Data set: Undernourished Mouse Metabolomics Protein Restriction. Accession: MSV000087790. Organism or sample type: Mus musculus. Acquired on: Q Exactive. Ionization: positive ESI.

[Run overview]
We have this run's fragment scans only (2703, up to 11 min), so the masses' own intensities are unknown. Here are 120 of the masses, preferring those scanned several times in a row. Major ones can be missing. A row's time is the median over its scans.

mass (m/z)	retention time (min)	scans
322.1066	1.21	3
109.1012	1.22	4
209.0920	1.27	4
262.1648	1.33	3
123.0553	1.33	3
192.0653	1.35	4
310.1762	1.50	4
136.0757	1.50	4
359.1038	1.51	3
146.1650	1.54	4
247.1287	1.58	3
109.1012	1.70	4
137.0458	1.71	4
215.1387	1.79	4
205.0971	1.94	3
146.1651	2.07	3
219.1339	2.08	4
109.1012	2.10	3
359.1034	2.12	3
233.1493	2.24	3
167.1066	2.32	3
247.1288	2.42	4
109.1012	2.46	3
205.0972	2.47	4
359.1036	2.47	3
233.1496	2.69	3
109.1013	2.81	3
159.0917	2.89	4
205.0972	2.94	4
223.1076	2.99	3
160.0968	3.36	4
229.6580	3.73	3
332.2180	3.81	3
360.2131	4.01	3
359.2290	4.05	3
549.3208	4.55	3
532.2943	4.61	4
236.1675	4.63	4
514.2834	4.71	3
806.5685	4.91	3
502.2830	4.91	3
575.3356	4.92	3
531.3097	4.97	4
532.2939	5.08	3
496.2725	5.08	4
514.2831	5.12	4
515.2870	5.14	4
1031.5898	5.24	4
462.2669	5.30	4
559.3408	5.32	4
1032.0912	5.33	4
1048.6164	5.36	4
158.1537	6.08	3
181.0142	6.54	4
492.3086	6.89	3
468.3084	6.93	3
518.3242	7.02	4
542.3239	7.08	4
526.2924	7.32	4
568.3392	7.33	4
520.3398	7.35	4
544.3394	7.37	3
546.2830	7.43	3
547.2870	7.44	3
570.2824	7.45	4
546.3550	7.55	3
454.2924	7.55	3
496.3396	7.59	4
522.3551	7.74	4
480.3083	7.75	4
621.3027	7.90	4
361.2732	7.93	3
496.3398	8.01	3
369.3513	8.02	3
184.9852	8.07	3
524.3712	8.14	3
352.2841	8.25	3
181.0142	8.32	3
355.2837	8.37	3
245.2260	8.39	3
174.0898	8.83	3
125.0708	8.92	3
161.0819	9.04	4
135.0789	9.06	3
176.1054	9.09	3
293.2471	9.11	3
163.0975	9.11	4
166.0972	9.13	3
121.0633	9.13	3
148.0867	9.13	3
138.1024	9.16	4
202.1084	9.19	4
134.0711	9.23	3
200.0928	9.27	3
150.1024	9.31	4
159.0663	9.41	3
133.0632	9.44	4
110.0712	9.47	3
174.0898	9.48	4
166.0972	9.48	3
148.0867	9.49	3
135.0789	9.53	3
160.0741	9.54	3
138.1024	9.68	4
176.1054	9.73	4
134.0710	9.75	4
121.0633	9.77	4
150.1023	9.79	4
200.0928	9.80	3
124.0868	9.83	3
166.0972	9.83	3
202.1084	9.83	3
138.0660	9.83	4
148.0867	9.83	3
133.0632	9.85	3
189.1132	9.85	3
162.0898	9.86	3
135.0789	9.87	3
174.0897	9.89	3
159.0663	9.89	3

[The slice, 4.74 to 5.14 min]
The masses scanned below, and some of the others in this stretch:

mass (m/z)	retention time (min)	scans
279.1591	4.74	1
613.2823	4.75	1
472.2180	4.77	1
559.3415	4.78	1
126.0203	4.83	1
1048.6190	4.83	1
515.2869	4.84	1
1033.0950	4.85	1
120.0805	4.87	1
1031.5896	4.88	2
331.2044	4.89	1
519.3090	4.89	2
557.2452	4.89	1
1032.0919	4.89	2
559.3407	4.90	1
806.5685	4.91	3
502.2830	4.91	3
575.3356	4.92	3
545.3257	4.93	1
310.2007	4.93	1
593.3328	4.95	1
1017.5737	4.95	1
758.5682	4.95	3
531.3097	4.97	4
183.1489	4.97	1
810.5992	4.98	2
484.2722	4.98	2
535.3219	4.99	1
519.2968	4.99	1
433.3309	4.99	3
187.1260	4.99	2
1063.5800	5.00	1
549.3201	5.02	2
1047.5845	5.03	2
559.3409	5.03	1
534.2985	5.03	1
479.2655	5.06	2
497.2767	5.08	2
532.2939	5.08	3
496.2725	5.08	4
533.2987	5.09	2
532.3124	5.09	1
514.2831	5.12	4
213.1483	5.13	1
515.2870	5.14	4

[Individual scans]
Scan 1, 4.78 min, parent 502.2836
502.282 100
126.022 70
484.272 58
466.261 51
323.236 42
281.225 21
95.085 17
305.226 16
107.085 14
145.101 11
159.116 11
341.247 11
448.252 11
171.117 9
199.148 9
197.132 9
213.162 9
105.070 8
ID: Ion C25H44NO7S+, likely [M+H]+ of C25H43NO7S; structure open. Likely class: Steroids and steroid derivatives.
Fragment ions: 95.085 C7H11+; 105.070 C8H9+; 107.085 C8H11+; 126.022 C2H8NO3S+; 145.101 C11H13+; 159.116 C12H15+; 171.117 C13H15+; 197.132 C15H17+; 199.148 C15H19+; 213.162 C16H21+; 305.226 C23H29+; 323.236 C23H31O+; 341.247 C23H33O2+; 448.252 C25H38NO4S+ (3 H2O lost); 466.261 C25H40NO5S+ (2 H2O lost); 484.272 C25H42NO6S+ (H2O lost); 502.282 C25H44NO7S+ (precursor)
Ranked candidates for C25H43NO7S [M+H]+: 0.12 CC(CC(=O)NCCS(=O)(=O)O)C1CCC2C3C(O)C(O)C4CC(O)CCC4(C)C3CCC12C (in silico); 0.06 CC(CC(=O)NCCS(=O)(=O)O)C1CCC2C3C(O)CC4CC(O)CCC4(C)C3CC(O)C12C; 0.82 none of these

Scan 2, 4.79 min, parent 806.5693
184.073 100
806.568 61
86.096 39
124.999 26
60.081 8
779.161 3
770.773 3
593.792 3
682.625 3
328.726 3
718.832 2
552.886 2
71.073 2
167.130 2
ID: PC 38:6, C46H80NO8P, [M+H]+; phosphatidylcholine by its class-specific fragments. Sum composition; the individual chains are not resolved.
Fragment ions: 60.081 C3H10N+; 86.096 C5H12N+; 124.999 C2H6O4P+; 184.073 C5H15NO4P+; 806.568 C46H81NO8P+ (precursor)

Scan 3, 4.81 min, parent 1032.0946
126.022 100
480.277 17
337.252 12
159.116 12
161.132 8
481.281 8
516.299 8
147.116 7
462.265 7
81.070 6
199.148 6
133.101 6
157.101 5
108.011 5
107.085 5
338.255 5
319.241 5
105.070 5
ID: Fragments with one fitting formula: 161.132 C12H17+, 159.116 C12H15+, 157.101 C12H13+, 147.116 C11H15+, 133.101 C10H13+, 107.085 C8H11+, 105.070 C8H9+, 81.070 C6H9+.

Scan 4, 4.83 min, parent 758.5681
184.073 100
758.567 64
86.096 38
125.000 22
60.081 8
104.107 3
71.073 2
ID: PC 34:2, C42H80NO8P, [M+H]+; phosphatidylcholine by its class-specific fragments. Sum composition; the individual chains are not resolved.
Fragment ions: 60.081 C3H10N+; 86.096 C5H12N+; 125.000 C2H6O4P+; 184.073 C5H15NO4P+; 758.567 C42H81NO8P+ (precursor)

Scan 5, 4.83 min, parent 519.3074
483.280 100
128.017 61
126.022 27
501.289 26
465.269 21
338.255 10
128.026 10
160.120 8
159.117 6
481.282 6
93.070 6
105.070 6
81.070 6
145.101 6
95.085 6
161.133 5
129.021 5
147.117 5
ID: Elutes with scan 1, and together they fit one molecule, C25H43NO7S, as [M+H]+ there and [M+NH4]+ here. So this ion is probably C25H47N2O7S+.

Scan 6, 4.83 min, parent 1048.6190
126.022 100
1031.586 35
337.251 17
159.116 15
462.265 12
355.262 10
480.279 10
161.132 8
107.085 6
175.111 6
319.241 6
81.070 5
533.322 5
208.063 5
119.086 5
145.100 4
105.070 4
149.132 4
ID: Ion formula probably C52H94N3O14S2+. This ion alone may not settle the call.
Fragment ions: 81.070 C6H9+; 105.070 C8H9+; 107.085 C8H11+; 119.086 C9H11+; 126.022 C2H8NO3S+; 145.100 C11H13+; 149.132 C11H17+; 159.116 C12H15+; 161.132 C12H17+; 175.111 C12H15O+; 208.063 C7H14NO4S+; 355.262 C24H35O2+; 1031.586 C52H91N2O14S2+ (NH3 lost)

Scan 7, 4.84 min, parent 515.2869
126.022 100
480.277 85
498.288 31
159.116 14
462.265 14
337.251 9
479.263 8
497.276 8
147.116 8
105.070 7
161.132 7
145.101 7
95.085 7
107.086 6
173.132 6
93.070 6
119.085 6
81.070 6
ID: Ion formula probably C26H44NO7S+. The selected precursor is its M+1 isotope peak.

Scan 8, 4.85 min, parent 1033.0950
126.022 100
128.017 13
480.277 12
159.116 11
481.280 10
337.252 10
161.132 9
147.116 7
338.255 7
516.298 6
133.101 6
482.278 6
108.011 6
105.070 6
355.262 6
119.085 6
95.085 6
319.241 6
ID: Fragments with one fitting formula: 161.132 C12H17+, 159.116 C12H15+, 147.116 C11H15+, 133.101 C10H13+, 119.085 C9H11+, 105.070 C8H9+, 95.085 C7H11+.

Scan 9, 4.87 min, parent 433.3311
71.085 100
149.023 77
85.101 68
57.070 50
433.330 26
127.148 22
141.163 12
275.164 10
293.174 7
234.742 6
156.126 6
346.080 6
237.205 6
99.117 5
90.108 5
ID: Ion C27H45O4+, likely [M+H]+ of C27H44O4; structure open.
Fragment ions: 57.070 C4H9+; 71.085 C5H11+; 85.101 C6H13+; 99.117 C7H15+; 127.148 C9H19+; 141.163 C10H21+; 149.023 C8H5O3+; 275.164 C17H23O3+ (C10H22O lost); 293.174 C17H25O4+ (C10H20 lost); 433.330 C27H45O4+ (precursor)
Ranked candidates for C27H44O4 [M+H]+: 0.14 CC(C)CCCCCCCOC(=O)c1ccccc1C(=O)OCCCCCCC(C)C; 0.09 2-O-decyl 1-O-nonyl benzene-1,2-dicarboxylate, CCCCCCCCCCOC(=O)c1ccccc1C(=O)OCCCCCCCCC; 0.77 none of these

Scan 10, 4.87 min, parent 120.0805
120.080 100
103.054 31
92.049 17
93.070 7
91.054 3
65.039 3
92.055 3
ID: Composition C8H10N+; not identified further. May be an in-source fragment.
Fragment ions: 65.039 C5H5+ (C3H5N lost); 91.054 C7H7+ (CH3N lost); 92.049 C6H6N+ (C2H4 lost); 93.070 C7H9+ (HCN lost); 103.054 C8H7+ (NH3 lost); 120.080 C8H10N+ (precursor)

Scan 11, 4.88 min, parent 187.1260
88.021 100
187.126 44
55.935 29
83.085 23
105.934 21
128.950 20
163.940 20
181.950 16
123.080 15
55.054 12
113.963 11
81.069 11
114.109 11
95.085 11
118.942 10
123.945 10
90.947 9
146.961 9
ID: [M+H]+ of C9H18N2S; best candidate, uncertain: 3-cyclohexyl-1,1-dimethylthiourea, CN(C)C(=S)NC1CCCCC1. This scan alone may not settle the call.
Fragment ions: 55.054 C4H7+ (C5H12N2S lost); 81.069 C6H9+ (C3H10N2S lost); 83.085 C6H11+ (C3H8N2S lost); 88.021 C3H6NS+ (C6H13N lost); 95.085 C7H11+ (C2H8N2S lost); 187.126 C9H19N2S+ (precursor)
Ranked candidates for C9H18N2S [M+H]+: 0.53 3-cyclohexyl-1,1-dimethylthiourea, CN(C)C(=S)NC1CCCCC1; 0.47 none of these

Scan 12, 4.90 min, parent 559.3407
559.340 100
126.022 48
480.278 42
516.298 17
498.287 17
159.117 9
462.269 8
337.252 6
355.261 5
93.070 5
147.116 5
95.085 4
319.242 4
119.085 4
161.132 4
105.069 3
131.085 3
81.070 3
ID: Ion formula probably C28H51N2O7S+. Likely class: Steroids and steroid derivatives.
Fragment ions: 81.070 C6H9+; 93.070 C7H9+; 95.085 C7H11+; 105.069 C8H9+; 119.085 C9H11+; 126.022 C2H8NO3S+; 131.085 C10H11+; 147.116 C11H15+; 159.117 C12H15+; 161.132 C12H17+; 337.252 C16H37N2O3S+; 480.278 C26H42NO5S+; 498.287 C26H44NO6S+ (C2H7NO lost); 516.298 C26H46NO7S+ (C2H5N lost); 559.340 C28H51N2O7S+ (precursor)

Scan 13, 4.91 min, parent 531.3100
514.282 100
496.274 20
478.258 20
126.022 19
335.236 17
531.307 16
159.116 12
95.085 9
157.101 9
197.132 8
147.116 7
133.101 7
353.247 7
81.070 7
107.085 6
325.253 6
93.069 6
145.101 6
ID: Ion formula probably C26H47N2O7S+.
Fragment ions: 81.070 C6H9+; 93.069 C7H9+; 95.085 C7H11+; 107.085 C8H11+; 126.022 C2H8NO3S+; 133.101 C10H13+; 145.101 C11H13+; 147.116 C11H15+; 157.101 C12H13+; 159.116 C12H15+; 197.132 C15H17+; 514.282 C26H44NO7S+ (NH3 lost); 531.307 C26H47N2O7S+ (precursor)
Ranked candidates for C26H43NO7S [M+NH4]+: 0.11 CC(=CCC(=O)NCCS(=O)(=O)O)C1CCC2C3C(O)C(O)C4CC(O)CCC4(C)C3CCC12C (in silico); 0.04 CC(CC(O)C(=O)NCCS(=O)(=O)O)C1CCC2C3C(=O)CC4CC(O)CCC4(C)C3CCC12C (in silico); 0.85 none of these

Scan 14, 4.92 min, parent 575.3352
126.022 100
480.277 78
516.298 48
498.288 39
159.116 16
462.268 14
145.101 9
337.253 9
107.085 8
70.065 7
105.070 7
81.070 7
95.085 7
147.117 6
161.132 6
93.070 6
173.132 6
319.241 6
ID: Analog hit: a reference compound | CC(CCC(=O)O)C1CCC2C3C(O)CC4CC(NCCS(=O)(=O)O)CCC4(C)C3CC(O)C12C | [M+NH4]+ | delta +42.0106 | +C2H2O. So [M+NH4]+ of C28H47NO8S. The link is tentative.
Fragment ions: 81.070 C6H9+; 93.070 C7H9+; 95.085 C7H11+; 105.070 C8H9+; 107.085 C8H11+; 126.022 C2H8NO3S+; 145.101 C11H13+; 147.117 C11H15+; 159.116 C12H15+; 161.132 C12H17+; 173.132 C13H17+; 319.241 C16H35N2O2S+; 480.277 C26H42NO5S+; 498.288 C26H44NO6S+ (C2H7NO2 lost); 516.298 C26H46NO7S+ (C2H5NO lost)

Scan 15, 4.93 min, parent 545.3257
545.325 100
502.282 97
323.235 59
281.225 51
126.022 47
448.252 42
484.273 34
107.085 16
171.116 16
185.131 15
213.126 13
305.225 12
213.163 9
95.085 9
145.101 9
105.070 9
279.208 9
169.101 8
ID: Fragments with one fitting formula: 169.101 C13H13+, 107.085 C8H11+, 95.085 C7H11+.

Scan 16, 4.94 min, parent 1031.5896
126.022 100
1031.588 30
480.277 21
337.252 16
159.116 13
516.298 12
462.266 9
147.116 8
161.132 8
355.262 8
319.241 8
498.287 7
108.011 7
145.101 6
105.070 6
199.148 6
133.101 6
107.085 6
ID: Composition C52H91N2O14S2+; not identified further. Likely class: Steroids and steroid derivatives.
Fragment ions: 105.070 C8H9+; 107.085 C8H11+; 108.011 C2H6NO2S+; 126.022 C2H8NO3S+; 133.101 C10H13+; 145.101 C11H13+; 147.116 C11H15+; 159.116 C12H15+; 161.132 C12H17+; 199.148 C15H19+; 355.262 C24H35O2+; 462.266 C26H40NO4S+; 480.277 C26H42NO5S+; 498.287 C26H44NO6S+; 516.298 C26H46NO7S+; 1031.588 C52H91N2O14S2+ (precursor)

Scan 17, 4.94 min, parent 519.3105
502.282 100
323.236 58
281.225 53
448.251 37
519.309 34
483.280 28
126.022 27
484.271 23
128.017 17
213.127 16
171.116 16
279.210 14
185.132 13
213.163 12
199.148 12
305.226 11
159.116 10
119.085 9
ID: Comes out with scan 1, and the two masses fit one molecule, C25H43NO7S, as [M+H]+ there and [M+NH4]+ here. [M+NH4]+ of C25H43NO7S; probably CC(CC(=O)NCCS(=O)(=O)O)C1CCC2C3C(O)CC4CC(O)CCC4(C)C3CC(O)C12C or a near isomer. Likely class: Steroids and steroid derivatives.
Fragment ions: 119.085 C9H11+; 126.022 C2H8NO3S+; 159.116 C12H15+; 171.116 C13H15+; 185.132 C14H17+; 199.148 C15H19+; 213.127 C15H17O+; 213.163 C16H21+; 281.225 C21H29+; 448.251 C25H38NO4S+; 484.271 C25H42NO6S+ (H2O + NH3 lost); 502.282 C25H44NO7S+ (NH3 lost); 519.309 C25H47N2O7S+ (precursor)
Ranked candidates for C25H43NO7S [M+NH4]+: 0.47 CC(CC(=O)NCCS(=O)(=O)O)C1CCC2C3C(O)CC4CC(O)CCC4(C)C3CC(O)C12C; 0.12 CC12CCC(O)CC1CC(O)C1C2CC(O)C2(C)C(CCCC(=O)NCCS(=O)(=O)O)CCC12; 0.41 none of these

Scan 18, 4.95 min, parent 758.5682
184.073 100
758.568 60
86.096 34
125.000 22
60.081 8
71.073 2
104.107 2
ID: PC 34:2, C42H80NO8P, [M+H]+; phosphatidylcholine by its class-specific fragments. Only the total of carbons and double bonds is known.
Fragment ions: 60.081 C3H10N+; 86.096 C5H12N+; 125.000 C2H6O4P+; 184.073 C5H15NO4P+; 758.568 C42H81NO8P+ (precursor)

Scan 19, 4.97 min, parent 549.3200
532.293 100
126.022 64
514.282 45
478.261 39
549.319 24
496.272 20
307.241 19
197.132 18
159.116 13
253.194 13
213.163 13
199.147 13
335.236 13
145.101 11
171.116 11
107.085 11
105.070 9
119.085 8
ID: [M+NH4]+ of C26H45NO8S; a weak lead is CC(CC(O)C(=O)NCCS(=O)(=O)O)C1CCC2C3C(O)CC4CC(O)CCC4(C)C3CC(O)C12C or something close to it. Likely class: Steroids and steroid derivatives.
Fragment ions: 105.070 C8H9+; 107.085 C8H11+; 119.085 C9H11+; 126.022 C2H8NO3S+; 145.101 C11H13+; 159.116 C12H15+; 171.116 C13H15+; 197.132 C15H17+; 199.147 C15H19+; 213.163 C16H21+; 253.194 C19H25+; 478.261 C26H40NO5S+; 496.272 C26H42NO6S+ (2 H2O + NH3 lost); 514.282 C26H44NO7S+ (H2O + NH3 lost); 532.293 C26H46NO8S+ (NH3 lost); 549.319 C26H49N2O8S+ (precursor)
Ranked candidates for C26H45NO8S [M+NH4]+: 0.25 CC(CC(O)C(=O)NCCS(=O)(=O)O)C1CCC2C3C(O)CC4CC(O)CCC4(C)C3CC(O)C12C; 0.07 CC(CC(O)C(=O)NCCS(=O)(=O)O)C1CC(O)C2C3C(O)CC4CC(O)CCC4(C)C3CCC12C; 0.68 none of these

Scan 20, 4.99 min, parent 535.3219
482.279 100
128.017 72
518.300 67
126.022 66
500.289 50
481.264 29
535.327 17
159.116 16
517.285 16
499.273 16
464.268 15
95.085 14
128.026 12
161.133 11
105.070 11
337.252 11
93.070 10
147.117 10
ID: Fragments with one fitting formula: 161.133 C12H17+, 159.116 C12H15+, 147.117 C11H15+, 105.070 C8H9+, 95.085 C7H11+, 93.070 C7H9+.

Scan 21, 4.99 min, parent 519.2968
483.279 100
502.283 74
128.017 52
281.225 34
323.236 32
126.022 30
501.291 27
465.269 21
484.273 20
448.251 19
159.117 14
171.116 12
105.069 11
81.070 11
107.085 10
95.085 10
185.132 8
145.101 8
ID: Ion formula probably C29H43O8+. This spectrum alone may not be enough to confirm it.

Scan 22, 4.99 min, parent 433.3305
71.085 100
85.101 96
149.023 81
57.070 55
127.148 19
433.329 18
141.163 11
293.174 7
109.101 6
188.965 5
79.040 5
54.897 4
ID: Composition C27H45O4+; not identified further. Likely class: Benzene and substituted derivatives.
Fragment ions: 57.070 C4H9+; 71.085 C5H11+; 79.040 C2H7O3+; 85.101 C6H13+; 109.101 C8H13+; 127.148 C9H19+; 141.163 C10H21+; 149.023 C8H5O3+; 293.174 C17H25O4+ (C10H20 lost); 433.329 C27H45O4+ (precursor)

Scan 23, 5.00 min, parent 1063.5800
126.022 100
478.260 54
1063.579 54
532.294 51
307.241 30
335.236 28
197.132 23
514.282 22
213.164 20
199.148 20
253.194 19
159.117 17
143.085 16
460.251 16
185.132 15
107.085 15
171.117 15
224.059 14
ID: Appears at about the same time as scan 19, and together they fit one molecule, C26H45NO8S, as [M+NH4]+ there and [2M+H]+ here. So this ion is probably C52H91N2O16S2+.
Fragment ions: 107.085 C8H11+; 126.022 C2H8NO3S+; 143.085 C11H11+; 159.117 C12H15+; 171.117 C13H15+; 185.132 C14H17+; 197.132 C15H17+; 199.148 C15H19+; 213.164 C16H21+; 224.059 C7H14NO5S+; 253.194 C19H25+; 460.251 C26H38NO4S+; 514.282 C26H44NO7S+; 1063.579 C52H91N2O16S2+ (precursor)

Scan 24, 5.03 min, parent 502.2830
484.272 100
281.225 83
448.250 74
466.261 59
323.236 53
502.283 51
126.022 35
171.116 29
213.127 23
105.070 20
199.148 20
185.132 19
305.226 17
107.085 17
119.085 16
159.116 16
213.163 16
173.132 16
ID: Appears at about the same time as scan 17, and the two masses fit one molecule, C25H43NO7S, as [M+NH4]+ there and [M+H]+ here. So this ion is probably C25H44NO7S+.
Fragment ions: 105.070 C8H9+; 107.085 C8H11+; 119.085 C9H11+; 126.022 C2H8NO3S+; 159.116 C12H15+; 171.116 C13H15+; 173.132 C13H17+; 185.132 C14H17+; 199.148 C15H19+; 213.127 C15H17O+; 213.163 C16H21+; 305.226 C23H29+; 323.236 C23H31O+; 448.250 C25H38NO4S+ (3 H2O lost); 466.261 C25H40NO5S+ (2 H2O lost); 484.272 C25H42NO6S+ (H2O lost); 502.283 C25H44NO7S+ (precursor)

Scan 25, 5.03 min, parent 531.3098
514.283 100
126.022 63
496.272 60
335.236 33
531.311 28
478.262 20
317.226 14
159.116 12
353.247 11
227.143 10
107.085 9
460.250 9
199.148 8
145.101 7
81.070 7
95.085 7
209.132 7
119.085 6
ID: Level 3: related to the [M+NH4]+ ion of a known compound, CC(CCC(=O)O)C1CCC2C3C(O)CC4CC(NCCS(=O)(=O)O)CCC4(C)C3CC(O)C12C, with -H2 (-2.0157 Da). Likely C26H43NO7S, observed as [M+NH4]+. Probably two fewer hydrogens (one more ring or double bond); the site is not known. Treat the relationship as a lead only.
Fragment ions: 81.070 C6H9+; 95.085 C7H11+; 107.085 C8H11+; 119.085 C9H11+; 126.022 C2H8NO3S+; 145.101 C11H13+; 159.116 C12H15+; 199.148 C15H19+; 227.143 C16H19O+; 460.250 C26H38NO4S+; 478.262 C26H40NO5S+ (2 H2O + NH3 lost); 496.272 C26H42NO6S+ (H2O + NH3 lost); 514.283 C26H44NO7S+ (NH3 lost); 531.311 C26H47N2O7S+ (precursor)

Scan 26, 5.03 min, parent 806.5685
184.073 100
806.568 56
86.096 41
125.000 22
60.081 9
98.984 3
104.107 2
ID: phosphatidylcholine; PC 38:6; C46H80NO8P; [M+H]+. Sum composition; the individual chains are not resolved.
Fragment ions: 60.081 C3H10N+; 86.096 C5H12N+; 125.000 C2H6O4P+; 184.073 C5H15NO4P+; 806.568 C46H81NO8P+ (precursor)

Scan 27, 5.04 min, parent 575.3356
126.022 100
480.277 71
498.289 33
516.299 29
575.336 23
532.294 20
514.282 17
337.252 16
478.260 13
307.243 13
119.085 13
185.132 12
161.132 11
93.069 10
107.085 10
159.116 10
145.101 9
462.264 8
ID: Ion C28H51N2O8S+, likely [M+NH4]+ of C28H47NO8S; structure open. Likely class: Steroids and steroid derivatives.
Fragment ions: 93.069 C7H9+; 107.085 C8H11+; 119.085 C9H11+; 126.022 C2H8NO3S+; 145.101 C11H13+; 159.116 C12H15+; 161.132 C12H17+; 185.132 C14H17+; 337.252 C16H37N2O3S+; 478.260 C26H40NO5S+; 480.277 C26H42NO5S+; 514.282 C26H44NO7S+ (C2H7NO lost); 516.299 C26H46NO7S+ (C2H5NO lost); 532.294 C26H46NO8S+ (C2H5N lost); 575.336 C28H51N2O8S+ (precursor)

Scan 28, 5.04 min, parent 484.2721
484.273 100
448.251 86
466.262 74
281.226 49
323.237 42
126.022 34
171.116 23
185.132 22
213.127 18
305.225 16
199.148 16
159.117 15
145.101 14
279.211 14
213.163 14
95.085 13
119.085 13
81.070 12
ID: This mass peaks at the same time as that of scan 1, and the two masses fit one molecule, C25H43NO7S, as [M+H]+ there and [M+H-H2O]+ here. The ion is then C25H42NO6S+.
Fragment ions: 81.070 C6H9+; 95.085 C7H11+; 119.085 C9H11+; 126.022 C2H8NO3S+; 145.101 C11H13+; 159.117 C12H15+; 171.116 C13H15+; 185.132 C14H17+; 199.148 C15H19+; 213.127 C15H17O+; 213.163 C16H21+; 281.226 C21H29+; 305.225 C23H29+; 323.237 C23H31O+; 448.251 C25H38NO4S+ (2 H2O lost); 466.262 C25H40NO5S+ (H2O lost); 484.273 C25H42NO6S+ (precursor)

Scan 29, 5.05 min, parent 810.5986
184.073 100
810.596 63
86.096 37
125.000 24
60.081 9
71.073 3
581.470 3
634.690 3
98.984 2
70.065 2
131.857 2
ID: Level 3: PC 38:4 | C46H84NO8P | [M+H]+.
Fragment ions: 60.081 C3H10N+; 86.096 C5H12N+; 125.000 C2H6O4P+; 184.073 C5H15NO4P+; 810.596 C46H85NO8P+ (precursor)

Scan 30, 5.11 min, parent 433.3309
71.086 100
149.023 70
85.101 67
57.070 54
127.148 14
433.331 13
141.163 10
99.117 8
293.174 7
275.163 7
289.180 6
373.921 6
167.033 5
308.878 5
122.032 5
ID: Ion C27H45O4+, likely [M+H]+ of C27H44O4; structure open. Likely class: Benzene and substituted derivatives.
Fragment ions: 57.070 C4H9+; 71.086 C5H11+; 85.101 C6H13+; 99.117 C7H15+; 127.148 C9H19+; 141.163 C10H21+; 149.023 C8H5O3+; 167.033 C8H7O4+; 275.163 C17H23O3+ (C10H22O lost); 289.180 C18H25O3+ (C9H20O lost); 293.174 C17H25O4+ (C10H20 lost); 433.331 C27H45O4+ (precursor)
Ranked candidates for C27H44O4 [M+H]+: 0.14 CC(C)CCCCCCCOC(=O)c1ccccc1C(=O)OCCCCCCC(C)C; 0.09 2-O-decyl 1-O-nonyl benzene-1,2-dicarboxylate, CCCCCCCCCCOC(=O)c1ccccc1C(=O)OCCCCCCCCC; 0.77 none of these

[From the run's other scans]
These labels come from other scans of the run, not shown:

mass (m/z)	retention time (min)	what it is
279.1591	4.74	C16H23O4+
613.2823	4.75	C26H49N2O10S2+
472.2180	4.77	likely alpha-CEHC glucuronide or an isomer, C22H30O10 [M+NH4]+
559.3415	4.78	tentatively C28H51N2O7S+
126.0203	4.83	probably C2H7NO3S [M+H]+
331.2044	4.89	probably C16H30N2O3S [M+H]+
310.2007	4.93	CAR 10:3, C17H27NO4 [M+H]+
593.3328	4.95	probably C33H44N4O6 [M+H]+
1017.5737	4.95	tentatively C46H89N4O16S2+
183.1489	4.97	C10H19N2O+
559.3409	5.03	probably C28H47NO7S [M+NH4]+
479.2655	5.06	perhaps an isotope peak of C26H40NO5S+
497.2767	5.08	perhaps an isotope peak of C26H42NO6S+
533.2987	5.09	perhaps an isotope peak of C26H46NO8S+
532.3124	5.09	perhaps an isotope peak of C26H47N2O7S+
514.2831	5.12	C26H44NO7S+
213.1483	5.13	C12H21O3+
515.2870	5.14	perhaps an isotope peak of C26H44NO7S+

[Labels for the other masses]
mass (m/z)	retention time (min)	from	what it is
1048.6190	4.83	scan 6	tentatively C52H94N3O14S2+
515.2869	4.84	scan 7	perhaps an isotope peak of C26H44NO7S+
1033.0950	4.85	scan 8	unknown
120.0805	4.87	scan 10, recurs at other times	C8H10N+ (perhaps background, or a peak's tail)
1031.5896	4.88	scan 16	C52H91N2O14S2+
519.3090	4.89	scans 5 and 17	likely CC(CC(=O)NCCS(=O)(=O)O)C1CCC2C3C(O)CC4CC(O)CCC4(C)C3CC(O)C12C or an isomer, C25H43NO7S [M+NH4]+
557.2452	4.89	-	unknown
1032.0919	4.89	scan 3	unknown
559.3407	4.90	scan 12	tentatively C28H51N2O7S+
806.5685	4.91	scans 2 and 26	PC 38:6, C46H80NO8P [M+H]+
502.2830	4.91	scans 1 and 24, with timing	probably [M+H]+ of the molecule that gives 519.3090 (C25H43NO7S)
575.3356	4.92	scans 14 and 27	probably C28H47NO8S [M+NH4]+
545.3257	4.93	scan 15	unknown
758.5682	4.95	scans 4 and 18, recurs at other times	PC 34:2, C42H80NO8P [M+H]+ (perhaps background, or a peak's tail)
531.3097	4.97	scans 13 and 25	probably C26H43NO7S [M+NH4]+
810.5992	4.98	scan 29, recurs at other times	PC 38:4, C46H84NO8P [M+H]+ (perhaps background, or a peak's tail)
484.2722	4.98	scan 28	C25H42NO6S+
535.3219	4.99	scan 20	unknown
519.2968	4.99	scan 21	tentatively C29H43O8+
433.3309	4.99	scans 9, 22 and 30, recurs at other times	probably C27H44O4 [M+H]+ (perhaps background, or a peak's tail)
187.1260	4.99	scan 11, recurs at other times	tentatively 3-cyclohexyl-1,1-dimethylthiourea, C9H18N2S [M+H]+ (perhaps background, or a peak's tail)
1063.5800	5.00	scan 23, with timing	probably [2M+H]+ of the molecule that gives 549.3201 (C26H45NO8S)
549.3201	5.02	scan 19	tentatively CC(CC(O)C(=O)NCCS(=O)(=O)O)C1CCC2C3C(O)CC4CC(O)CCC4(C)C3CC(O)C12C or an isomer, C26H45NO8S [M+NH4]+
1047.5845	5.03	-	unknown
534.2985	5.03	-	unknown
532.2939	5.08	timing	probably [M+H]+ of the molecule that gives 549.3201 (C26H45NO8S)
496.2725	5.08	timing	probably [M+H-2H2O]+ of the molecule that gives 549.3201 (C26H45NO8S)

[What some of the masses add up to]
- At 4.89 min, 2 masses probably come from one molecule, likely CC(CC(=O)NCCS(=O)(=O)O)C1CCC2C3C(O)CC4CC(O)CCC4(C)C3CC(O)C12C or an isomer (C25H43NO7S): 519.3090 [M+NH4]+ and 502.2830 [M+H]+.
- At 5.02 min, 4 masses probably come from one molecule, tentatively CC(CC(O)C(=O)NCCS(=O)(=O)O)C1CCC2C3C(O)CC4CC(O)CCC4(C)C3CC(O)C12C or an isomer (C26H45NO8S): 549.3201 [M+NH4]+, 532.2939 [M+H]+, 496.2725 [M+H-2H2O]+ and 1063.5800 [2M+H]+.